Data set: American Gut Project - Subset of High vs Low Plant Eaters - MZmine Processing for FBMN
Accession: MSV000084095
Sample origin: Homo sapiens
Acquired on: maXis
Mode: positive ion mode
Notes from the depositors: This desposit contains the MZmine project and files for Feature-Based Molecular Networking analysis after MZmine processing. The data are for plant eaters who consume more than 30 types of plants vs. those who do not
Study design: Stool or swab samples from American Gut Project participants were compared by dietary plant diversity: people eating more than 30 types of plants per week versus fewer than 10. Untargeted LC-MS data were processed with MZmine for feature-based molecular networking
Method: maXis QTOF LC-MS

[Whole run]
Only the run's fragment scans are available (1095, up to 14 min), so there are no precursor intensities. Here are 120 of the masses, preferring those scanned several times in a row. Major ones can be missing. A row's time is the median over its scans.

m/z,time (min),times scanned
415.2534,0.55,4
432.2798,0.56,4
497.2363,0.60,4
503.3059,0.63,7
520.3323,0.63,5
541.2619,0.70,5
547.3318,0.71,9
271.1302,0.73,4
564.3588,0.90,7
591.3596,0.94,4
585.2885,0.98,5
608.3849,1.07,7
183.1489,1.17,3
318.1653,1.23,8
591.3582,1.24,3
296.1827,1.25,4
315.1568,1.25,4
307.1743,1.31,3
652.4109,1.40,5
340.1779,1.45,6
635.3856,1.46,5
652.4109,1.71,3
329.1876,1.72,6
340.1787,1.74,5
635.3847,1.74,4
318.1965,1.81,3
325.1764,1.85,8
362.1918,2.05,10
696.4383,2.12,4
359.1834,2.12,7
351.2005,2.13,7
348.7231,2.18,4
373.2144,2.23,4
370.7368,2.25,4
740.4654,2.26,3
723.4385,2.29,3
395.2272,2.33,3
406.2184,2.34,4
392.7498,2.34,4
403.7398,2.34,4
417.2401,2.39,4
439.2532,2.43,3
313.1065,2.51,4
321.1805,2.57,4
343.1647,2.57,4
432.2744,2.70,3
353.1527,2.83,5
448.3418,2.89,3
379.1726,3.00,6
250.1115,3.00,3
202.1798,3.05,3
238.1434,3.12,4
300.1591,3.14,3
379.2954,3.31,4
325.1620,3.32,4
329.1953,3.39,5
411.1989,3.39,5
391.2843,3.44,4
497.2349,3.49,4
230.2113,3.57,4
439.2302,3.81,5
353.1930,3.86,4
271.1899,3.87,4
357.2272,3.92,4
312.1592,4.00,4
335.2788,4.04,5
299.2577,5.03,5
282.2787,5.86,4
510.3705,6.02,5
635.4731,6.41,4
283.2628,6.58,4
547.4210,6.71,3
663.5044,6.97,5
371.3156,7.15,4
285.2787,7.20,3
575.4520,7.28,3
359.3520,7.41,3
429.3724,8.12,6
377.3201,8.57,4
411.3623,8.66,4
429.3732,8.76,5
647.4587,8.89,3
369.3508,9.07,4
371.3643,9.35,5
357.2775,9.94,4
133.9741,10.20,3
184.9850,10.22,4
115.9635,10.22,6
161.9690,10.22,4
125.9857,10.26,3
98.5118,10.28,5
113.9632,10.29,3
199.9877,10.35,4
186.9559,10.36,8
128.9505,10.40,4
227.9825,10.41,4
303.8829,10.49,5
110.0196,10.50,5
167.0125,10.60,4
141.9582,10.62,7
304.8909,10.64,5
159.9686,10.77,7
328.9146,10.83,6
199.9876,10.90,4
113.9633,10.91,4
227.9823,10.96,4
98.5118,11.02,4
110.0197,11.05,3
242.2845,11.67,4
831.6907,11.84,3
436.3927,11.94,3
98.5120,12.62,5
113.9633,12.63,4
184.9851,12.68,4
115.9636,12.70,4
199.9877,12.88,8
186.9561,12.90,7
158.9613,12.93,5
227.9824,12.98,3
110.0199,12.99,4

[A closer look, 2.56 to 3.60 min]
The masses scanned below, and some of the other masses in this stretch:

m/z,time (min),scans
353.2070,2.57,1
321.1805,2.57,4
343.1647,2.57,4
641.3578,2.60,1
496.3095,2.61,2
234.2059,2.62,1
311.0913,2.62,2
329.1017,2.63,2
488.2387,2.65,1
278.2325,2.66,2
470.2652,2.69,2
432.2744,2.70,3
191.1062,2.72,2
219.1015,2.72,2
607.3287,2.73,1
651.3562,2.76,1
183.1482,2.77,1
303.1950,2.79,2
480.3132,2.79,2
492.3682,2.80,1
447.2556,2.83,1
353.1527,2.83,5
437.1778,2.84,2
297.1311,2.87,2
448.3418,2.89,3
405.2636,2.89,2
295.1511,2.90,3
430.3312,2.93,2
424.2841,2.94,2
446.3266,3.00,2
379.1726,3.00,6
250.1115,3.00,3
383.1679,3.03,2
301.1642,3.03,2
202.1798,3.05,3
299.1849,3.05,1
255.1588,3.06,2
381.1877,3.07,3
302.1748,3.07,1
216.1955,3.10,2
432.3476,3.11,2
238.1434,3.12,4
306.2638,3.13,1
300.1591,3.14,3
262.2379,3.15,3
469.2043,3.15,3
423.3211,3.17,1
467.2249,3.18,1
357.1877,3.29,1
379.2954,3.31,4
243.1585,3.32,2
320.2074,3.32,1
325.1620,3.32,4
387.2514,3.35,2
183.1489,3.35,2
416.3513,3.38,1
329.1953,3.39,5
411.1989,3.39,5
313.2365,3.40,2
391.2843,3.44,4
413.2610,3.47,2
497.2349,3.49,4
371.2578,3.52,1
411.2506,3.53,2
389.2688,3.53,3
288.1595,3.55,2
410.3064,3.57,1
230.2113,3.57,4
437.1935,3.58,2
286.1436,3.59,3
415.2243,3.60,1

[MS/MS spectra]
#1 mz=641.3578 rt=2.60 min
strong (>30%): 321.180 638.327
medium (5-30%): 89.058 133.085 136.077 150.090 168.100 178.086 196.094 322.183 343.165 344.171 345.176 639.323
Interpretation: Possibly a dimer of the ion at 321.180. By mass alone: 133.085 C6H13O3+. Commonly read as 133.085 (polyethylene glycol unit), though other structures fit.

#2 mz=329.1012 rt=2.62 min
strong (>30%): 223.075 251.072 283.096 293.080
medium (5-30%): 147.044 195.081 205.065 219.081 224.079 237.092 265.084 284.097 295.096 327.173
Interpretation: Neutral losses: 2 H2O to 293.080, CH2O2 + H2O to 265.084.

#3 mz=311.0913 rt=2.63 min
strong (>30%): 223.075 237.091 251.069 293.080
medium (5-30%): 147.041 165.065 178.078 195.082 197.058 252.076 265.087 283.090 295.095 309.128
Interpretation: Neutral losses: H2O to 293.080, C2H4O2 to 251.069, C2H2O3 to 237.091.

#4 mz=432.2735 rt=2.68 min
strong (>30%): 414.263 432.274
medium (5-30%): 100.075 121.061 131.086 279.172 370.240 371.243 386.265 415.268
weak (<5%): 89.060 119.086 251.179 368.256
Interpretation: Tentative composition C25H38NO5+.
Peak formulas, by exact mass: m/z 100.075 C5H10NO+; m/z 119.086 C9H11+; m/z 131.086 C10H11+; m/z 251.179 C19H23+ loss of C6H15NO5; m/z 368.256 C24H34NO2+ loss of CH2O2 + H2O; m/z 371.243 C23H33NO3+•; m/z 414.263 C25H36NO4+ loss of H2O; m/z 432.274 precursor

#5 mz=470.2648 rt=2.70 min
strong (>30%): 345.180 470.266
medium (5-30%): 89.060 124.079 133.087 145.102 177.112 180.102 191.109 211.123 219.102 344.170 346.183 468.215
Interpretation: By mass alone: 89.060 C4H9O2+. Commonly read as 89.060 (polyethylene glycol unit), though other structures fit.

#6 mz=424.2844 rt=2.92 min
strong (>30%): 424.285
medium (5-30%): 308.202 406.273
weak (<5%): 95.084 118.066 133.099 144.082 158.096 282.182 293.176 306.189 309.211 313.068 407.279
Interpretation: Neutral losses: H2O to 406.273. By mass alone: 158.096 C11H12N+.

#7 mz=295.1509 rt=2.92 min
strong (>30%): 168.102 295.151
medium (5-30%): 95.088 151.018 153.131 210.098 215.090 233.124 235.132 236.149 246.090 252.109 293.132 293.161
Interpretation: Tentative composition C14H24NaO5+. A better scan would help confirm this. Much of the strong signal is not assigned to this ion.

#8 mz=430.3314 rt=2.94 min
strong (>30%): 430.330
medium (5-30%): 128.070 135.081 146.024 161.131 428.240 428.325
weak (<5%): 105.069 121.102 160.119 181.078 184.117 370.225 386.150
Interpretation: Composition C27H44NO3+; not identified further.

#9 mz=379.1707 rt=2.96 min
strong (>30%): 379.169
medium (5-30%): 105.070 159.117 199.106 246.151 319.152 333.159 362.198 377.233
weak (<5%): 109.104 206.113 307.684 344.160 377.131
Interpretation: Tentative composition C18H28NaO7+. A better scan would help confirm this.

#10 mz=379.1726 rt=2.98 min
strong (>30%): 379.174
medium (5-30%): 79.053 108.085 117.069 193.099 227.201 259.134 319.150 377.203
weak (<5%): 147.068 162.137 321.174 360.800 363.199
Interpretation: Neutral losses: C2H4O2 to 319.150. By mass alone: 117.069 C9H9+.

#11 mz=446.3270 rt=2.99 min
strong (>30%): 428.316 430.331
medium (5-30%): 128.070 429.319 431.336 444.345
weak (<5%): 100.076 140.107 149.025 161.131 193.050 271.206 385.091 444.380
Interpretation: Composition C27H44NO4+; not identified further.

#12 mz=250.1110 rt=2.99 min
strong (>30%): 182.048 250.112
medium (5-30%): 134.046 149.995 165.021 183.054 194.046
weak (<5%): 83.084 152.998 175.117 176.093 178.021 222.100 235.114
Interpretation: Neutral losses: C5H8 to 182.048. By mass alone: 134.046 C5H4N5+.

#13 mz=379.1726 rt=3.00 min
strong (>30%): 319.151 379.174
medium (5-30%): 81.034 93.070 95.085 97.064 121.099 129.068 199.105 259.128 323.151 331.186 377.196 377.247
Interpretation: Neutral losses: C2H4O2 to 319.151. By mass alone: 95.085 C7H11+, 81.034 C5H5O+.

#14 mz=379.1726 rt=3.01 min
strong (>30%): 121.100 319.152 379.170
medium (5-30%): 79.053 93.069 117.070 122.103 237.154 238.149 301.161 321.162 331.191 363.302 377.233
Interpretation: Tentative composition C18H28NaO7+.

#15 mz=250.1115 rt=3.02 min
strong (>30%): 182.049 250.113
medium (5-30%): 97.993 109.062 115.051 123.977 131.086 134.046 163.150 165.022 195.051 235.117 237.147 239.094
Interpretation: Likely formula C11H15N5S ([M+H]+, ion C11H16N5S+). Likely class: Imidazopyrimidines. A better scan would help confirm this.
Peak formulas, by exact mass: m/z 134.046 C5H4N5+ loss of C6H12S; m/z 165.022 C6H5N4S+ loss of C5H11N; m/z 182.049 C6H8N5S+ loss of C5H8; m/z 250.113 precursor
Possible structures for C11H15N5S [M+H]+ (probability): N-(3-methylbut-2-enyl)-2-methylsulfanyl-7H-purin-6-amine, CSc1nc(NCC=C(C)C)c2[nH]cnc2n1 (0.31); none of these (0.69)

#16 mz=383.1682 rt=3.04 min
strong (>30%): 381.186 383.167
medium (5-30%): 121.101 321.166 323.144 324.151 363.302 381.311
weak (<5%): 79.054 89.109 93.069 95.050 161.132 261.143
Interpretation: Likely formula C17H28O8 ([M+Na]+, ion C17H28NaO8+).

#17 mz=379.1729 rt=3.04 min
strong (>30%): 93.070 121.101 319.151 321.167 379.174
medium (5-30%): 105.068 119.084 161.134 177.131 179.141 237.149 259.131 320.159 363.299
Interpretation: Neutral losses: C2H4O2 to 319.151. By mass alone: 121.101 C9H13+, 93.070 C7H9+.

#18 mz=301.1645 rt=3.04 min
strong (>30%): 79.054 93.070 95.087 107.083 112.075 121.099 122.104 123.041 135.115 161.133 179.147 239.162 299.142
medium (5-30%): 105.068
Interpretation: Tentative composition C15H25O6+. Much of the strong signal is not assigned to this ion.

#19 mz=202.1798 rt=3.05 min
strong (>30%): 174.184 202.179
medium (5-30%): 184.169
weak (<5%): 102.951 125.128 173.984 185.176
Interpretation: Composition C11H24NO2+; not identified further. A better scan would help confirm this.

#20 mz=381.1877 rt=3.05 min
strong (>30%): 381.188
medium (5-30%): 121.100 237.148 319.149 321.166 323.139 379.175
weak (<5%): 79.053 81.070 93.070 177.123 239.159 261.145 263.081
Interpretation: Tentative composition C18H30NaO7+. A better scan would help confirm this.
Peak formulas, by exact mass: m/z 79.053 C6H7+; m/z 81.070 C6H9+; m/z 93.070 C7H9+; m/z 121.100 C9H13+; m/z 237.148 C14H21O3+ loss of C4H9NaO4; m/z 261.145 C14H22NaO3+ loss of C4H8O4; m/z 321.166 C16H26NaO5+ loss of C2H4O2; m/z 381.188 precursor

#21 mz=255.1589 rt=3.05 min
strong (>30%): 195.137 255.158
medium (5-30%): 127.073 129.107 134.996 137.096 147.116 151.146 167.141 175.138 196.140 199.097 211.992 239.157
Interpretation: Tentative composition C14H23O4+.
Peak formulas, by exact mass: m/z 137.096 C9H13O+ loss of C5H10O3; m/z 147.116 C11H15+ loss of C3H8O4; m/z 195.137 C12H19O2+ loss of C2H4O2; m/z 255.158 precursor

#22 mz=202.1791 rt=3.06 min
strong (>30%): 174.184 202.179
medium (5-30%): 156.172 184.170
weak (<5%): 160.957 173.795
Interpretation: Likely formula C11H23NO2 ([M+H]+, ion C11H24NO2+). A better scan would help confirm this.
Peak formulas, by exact mass: m/z 174.184 C10H24NO+ loss of CO; m/z 202.179 precursor

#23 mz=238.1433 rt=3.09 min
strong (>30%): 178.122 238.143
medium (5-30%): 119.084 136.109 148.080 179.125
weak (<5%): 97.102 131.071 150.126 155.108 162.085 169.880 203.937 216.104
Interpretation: Likely formula C13H19NO3 ([M+H]+, ion C13H20NO3+). A better scan would help confirm this.
Peak formulas, by exact mass: m/z 131.071 C6H11O3+ loss of C7H9N; m/z 178.122 C11H16NO+ loss of C2H4O2; m/z 238.143 precursor

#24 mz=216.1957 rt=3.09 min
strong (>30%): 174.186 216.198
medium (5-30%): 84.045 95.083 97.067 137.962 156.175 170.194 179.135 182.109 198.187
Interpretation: Neutral losses: C2H4O2 to 156.175. By mass alone: 156.175 C10H22N+.

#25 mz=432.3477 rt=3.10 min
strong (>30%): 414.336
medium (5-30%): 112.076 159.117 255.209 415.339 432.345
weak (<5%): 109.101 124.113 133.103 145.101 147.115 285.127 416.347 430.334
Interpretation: Tentative composition C27H46NO3+. A better scan would help confirm this.
Peak formulas, by exact mass: m/z 112.076 C6H10NO+; m/z 159.117 C12H15+; m/z 255.209 C19H27+ loss of C8H19NO3; m/z 414.336 C27H44NO2+ loss of H2O; m/z 432.345 precursor

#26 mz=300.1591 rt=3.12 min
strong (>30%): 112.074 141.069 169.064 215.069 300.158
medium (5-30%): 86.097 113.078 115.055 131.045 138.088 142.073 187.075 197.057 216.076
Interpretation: Tentatively O=C(C=CC=CC=Cc1ccc(O)c(O)c1)N1CCCCC1 (C18H21NO3, [M+H]+).
Peak formulas, by exact mass: m/z 86.097 C5H12N+; m/z 112.074 C6H10NO+ loss of C12H12O2; m/z 115.055 C9H7+ loss of C9H15NO3; m/z 141.069 C11H9+ loss of C7H13NO3; m/z 169.064 C12H9O+ loss of C6H13NO2; m/z 187.075 C12H11O2+ loss of C6H11NO; m/z 215.069 C13H11O3+ loss of C5H11N; m/z 300.158 precursor
Possible structures for C18H21NO3 [M+H]+ (probability): O=C(C=CC=CC=Cc1ccc(O)c(O)c1)N1CCCCC1 (0.65); none of these (0.35)

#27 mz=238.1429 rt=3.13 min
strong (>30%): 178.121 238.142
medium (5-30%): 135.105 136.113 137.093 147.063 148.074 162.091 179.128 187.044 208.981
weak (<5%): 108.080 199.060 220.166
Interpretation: Likely formula C13H19NO3 ([M+H]+, ion C13H20NO3+). A better scan would help confirm this.
Peak formulas, by exact mass: m/z 108.080 C7H10N+ loss of C6H10O3; m/z 148.074 C9H10NO+ loss of C4H10O2; m/z 162.091 C10H12NO+ loss of C3H8O2; m/z 178.121 C11H16NO+ loss of C2H4O2; m/z 238.142 precursor

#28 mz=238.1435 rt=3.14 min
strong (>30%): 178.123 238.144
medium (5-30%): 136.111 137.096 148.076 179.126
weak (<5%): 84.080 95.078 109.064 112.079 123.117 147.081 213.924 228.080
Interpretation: Likely formula C13H19NO3 ([M+H]+, ion C13H20NO3+).
Peak formulas, by exact mass: m/z 84.080 C5H10N+ loss of C8H10O3; m/z 123.117 C9H15+ loss of C4H5NO3; m/z 136.111 C9H14N+ loss of C4H6O3; m/z 137.096 C9H13O+ loss of C4H7NO2; m/z 148.076 C9H10NO+ loss of C4H10O2; m/z 178.123 C11H16NO+ loss of C2H4O2; m/z 238.144 precursor

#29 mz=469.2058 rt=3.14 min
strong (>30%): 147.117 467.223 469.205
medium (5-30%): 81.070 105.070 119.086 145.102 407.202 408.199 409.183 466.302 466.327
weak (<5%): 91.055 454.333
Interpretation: Neutral losses: C2H4O2 to 409.183. By mass alone: 105.070 C8H9+, 81.070 C6H9+.

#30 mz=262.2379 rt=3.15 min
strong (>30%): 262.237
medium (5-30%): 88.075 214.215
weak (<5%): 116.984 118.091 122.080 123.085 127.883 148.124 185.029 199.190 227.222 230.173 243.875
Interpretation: Tentative composition C14H32NO3+. A better scan would help confirm this.
Peak formulas, by exact mass: m/z 88.075 C4H10NO+ loss of C10H22O2; m/z 122.080 C4H12NO3+ loss of C10H20; m/z 214.215 C13H28NO+ loss of CH4O2; m/z 262.237 precursor

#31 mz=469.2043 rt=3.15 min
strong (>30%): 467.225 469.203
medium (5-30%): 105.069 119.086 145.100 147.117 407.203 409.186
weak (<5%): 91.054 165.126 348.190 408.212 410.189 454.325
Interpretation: By mass alone: 147.117 C11H15+, 145.100 C11H13+, 105.069 C8H9+.

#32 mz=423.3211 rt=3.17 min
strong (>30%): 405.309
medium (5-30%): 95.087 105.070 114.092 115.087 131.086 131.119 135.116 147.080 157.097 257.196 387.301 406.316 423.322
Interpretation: Likely formula C24H42N2O4 ([M+H]+, ion C24H43N2O4+).
Peak formulas, by exact mass: m/z 105.070 C8H9+; m/z 115.087 C5H11N2O+; m/z 131.086 C10H11+; m/z 135.116 C10H15+; m/z 147.080 C10H11O+; m/z 157.097 C7H13N2O2+; m/z 405.309 C24H41N2O3+ loss of H2O; m/z 423.322 precursor

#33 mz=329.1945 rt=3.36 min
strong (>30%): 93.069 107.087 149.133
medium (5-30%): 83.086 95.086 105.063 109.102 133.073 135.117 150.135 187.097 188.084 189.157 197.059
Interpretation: Composition C17H29O6+; not identified further. A better scan would help confirm this.

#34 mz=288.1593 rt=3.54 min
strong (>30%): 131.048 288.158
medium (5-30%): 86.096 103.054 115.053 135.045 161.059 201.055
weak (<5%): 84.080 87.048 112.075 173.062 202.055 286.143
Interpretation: Likely formula C17H21NO3 ([M+H]+, ion C17H22NO3+). Likely class: Benzodioxoles.
Peak formulas, by exact mass: m/z 84.080 C5H10N+; m/z 86.096 C5H12N+; m/z 103.054 C8H7+ loss of C9H15NO3; m/z 112.075 C6H10NO+ loss of C11H12O2; m/z 115.053 C9H7+ loss of C8H15NO3; m/z 131.048 C9H7O+ loss of C8H15NO2; m/z 161.059 C10H9O2+ loss of C7H13NO; m/z 288.158 precursor
Possible structures for C17H21NO3 [M+H]+ (probability): 5-(1,3-benzodioxol-5-yl)-1-piperidin-1-ylpent-4-en-1-one, O=C(CCC=Cc1ccc2c(c1)OCO2)N1CCCCC1 (in silico) (0.15); none of these (0.85)

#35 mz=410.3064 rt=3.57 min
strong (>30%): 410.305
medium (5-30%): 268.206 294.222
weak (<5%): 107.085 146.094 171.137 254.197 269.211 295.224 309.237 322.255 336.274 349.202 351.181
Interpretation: By mass alone: 171.137 C10H19O2+, 107.085 C8H11+.

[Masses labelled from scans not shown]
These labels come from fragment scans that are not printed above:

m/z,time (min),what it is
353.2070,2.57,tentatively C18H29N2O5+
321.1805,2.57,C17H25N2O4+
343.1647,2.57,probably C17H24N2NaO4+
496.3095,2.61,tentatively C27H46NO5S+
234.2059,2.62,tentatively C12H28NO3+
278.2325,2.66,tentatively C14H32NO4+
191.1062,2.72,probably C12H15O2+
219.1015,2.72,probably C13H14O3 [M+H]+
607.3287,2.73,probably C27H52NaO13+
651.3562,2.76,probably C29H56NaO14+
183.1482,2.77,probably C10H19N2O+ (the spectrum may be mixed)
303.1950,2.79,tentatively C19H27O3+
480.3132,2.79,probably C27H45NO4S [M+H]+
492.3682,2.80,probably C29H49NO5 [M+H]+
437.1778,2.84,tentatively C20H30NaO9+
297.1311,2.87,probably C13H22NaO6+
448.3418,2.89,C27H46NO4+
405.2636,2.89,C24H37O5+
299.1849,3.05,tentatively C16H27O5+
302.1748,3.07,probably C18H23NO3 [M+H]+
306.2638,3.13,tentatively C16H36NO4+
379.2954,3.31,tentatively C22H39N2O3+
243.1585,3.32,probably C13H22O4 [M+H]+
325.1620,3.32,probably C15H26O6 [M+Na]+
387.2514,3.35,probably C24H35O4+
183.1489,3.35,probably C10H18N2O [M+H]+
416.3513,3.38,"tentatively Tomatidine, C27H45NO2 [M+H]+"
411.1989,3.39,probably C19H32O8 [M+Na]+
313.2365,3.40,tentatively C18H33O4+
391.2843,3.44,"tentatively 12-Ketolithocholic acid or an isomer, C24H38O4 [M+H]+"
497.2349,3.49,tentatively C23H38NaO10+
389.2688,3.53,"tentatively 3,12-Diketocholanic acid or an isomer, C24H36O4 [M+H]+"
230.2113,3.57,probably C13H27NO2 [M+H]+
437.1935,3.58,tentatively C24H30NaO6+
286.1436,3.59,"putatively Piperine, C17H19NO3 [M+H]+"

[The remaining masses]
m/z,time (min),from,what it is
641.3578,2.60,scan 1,not assigned
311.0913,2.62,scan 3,not assigned
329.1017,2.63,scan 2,not assigned
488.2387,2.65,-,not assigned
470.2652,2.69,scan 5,not assigned
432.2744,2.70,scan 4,tentatively C25H38NO5+
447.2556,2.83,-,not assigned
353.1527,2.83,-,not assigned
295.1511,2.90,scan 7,tentatively C14H24NaO5+ (the spectrum may be mixed)
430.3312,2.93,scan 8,probably C27H44NO3+
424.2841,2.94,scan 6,not assigned
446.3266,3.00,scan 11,probably C27H44NO4+
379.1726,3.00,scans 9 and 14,tentatively C18H28NaO7+
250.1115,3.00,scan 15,probably C11H15N5S [M+H]+
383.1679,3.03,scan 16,probably C17H28O8 [M+Na]+
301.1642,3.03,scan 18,tentatively C15H25O6+ (the spectrum may be mixed)
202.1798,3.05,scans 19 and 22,probably C11H23NO2 [M+H]+
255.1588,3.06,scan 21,tentatively C14H23O4+
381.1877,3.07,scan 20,tentatively C18H30NaO7+
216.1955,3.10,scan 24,not assigned
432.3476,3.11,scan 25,tentatively C27H46NO3+
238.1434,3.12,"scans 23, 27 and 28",probably C13H19NO3 [M+H]+
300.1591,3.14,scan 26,"tentatively O=C(C=CC=CC=Cc1ccc(O)c(O)c1)N1CCCCC1, C18H21NO3 [M+H]+"
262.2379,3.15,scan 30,tentatively C14H32NO3+
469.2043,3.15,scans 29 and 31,not assigned
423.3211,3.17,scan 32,probably C24H42N2O4 [M+H]+
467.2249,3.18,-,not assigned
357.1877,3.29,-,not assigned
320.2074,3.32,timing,probably [M+NH4]+ of the molecule that gives 325.1620 (C15H26O6)
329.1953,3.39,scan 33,probably C17H29O6+
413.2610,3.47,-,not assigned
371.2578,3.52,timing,"probably [M+H-H2O]+ of the molecule that gives 389.2688 (tentatively 3,12-Diketocholanic acid or an isomer)"
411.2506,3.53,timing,"probably [M+Na]+ of the molecule that gives 389.2688 (tentatively 3,12-Diketocholanic acid or an isomer)"
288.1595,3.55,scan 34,probably C17H21NO3 [M+H]+
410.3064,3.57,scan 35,not assigned
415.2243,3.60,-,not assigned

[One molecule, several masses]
- At 3.32 min, 2 masses probably come from one molecule, C15H26O6: 325.1620 [M+Na]+ and 320.2074 [M+NH4]+.
- At 3.53 min, 3 masses probably come from one molecule, tentatively 3,12-Diketocholanic acid or an isomer (C24H36O4): 389.2688 [M+H]+, 411.2506 [M+Na]+ and 371.2578 [M+H-H2O]+.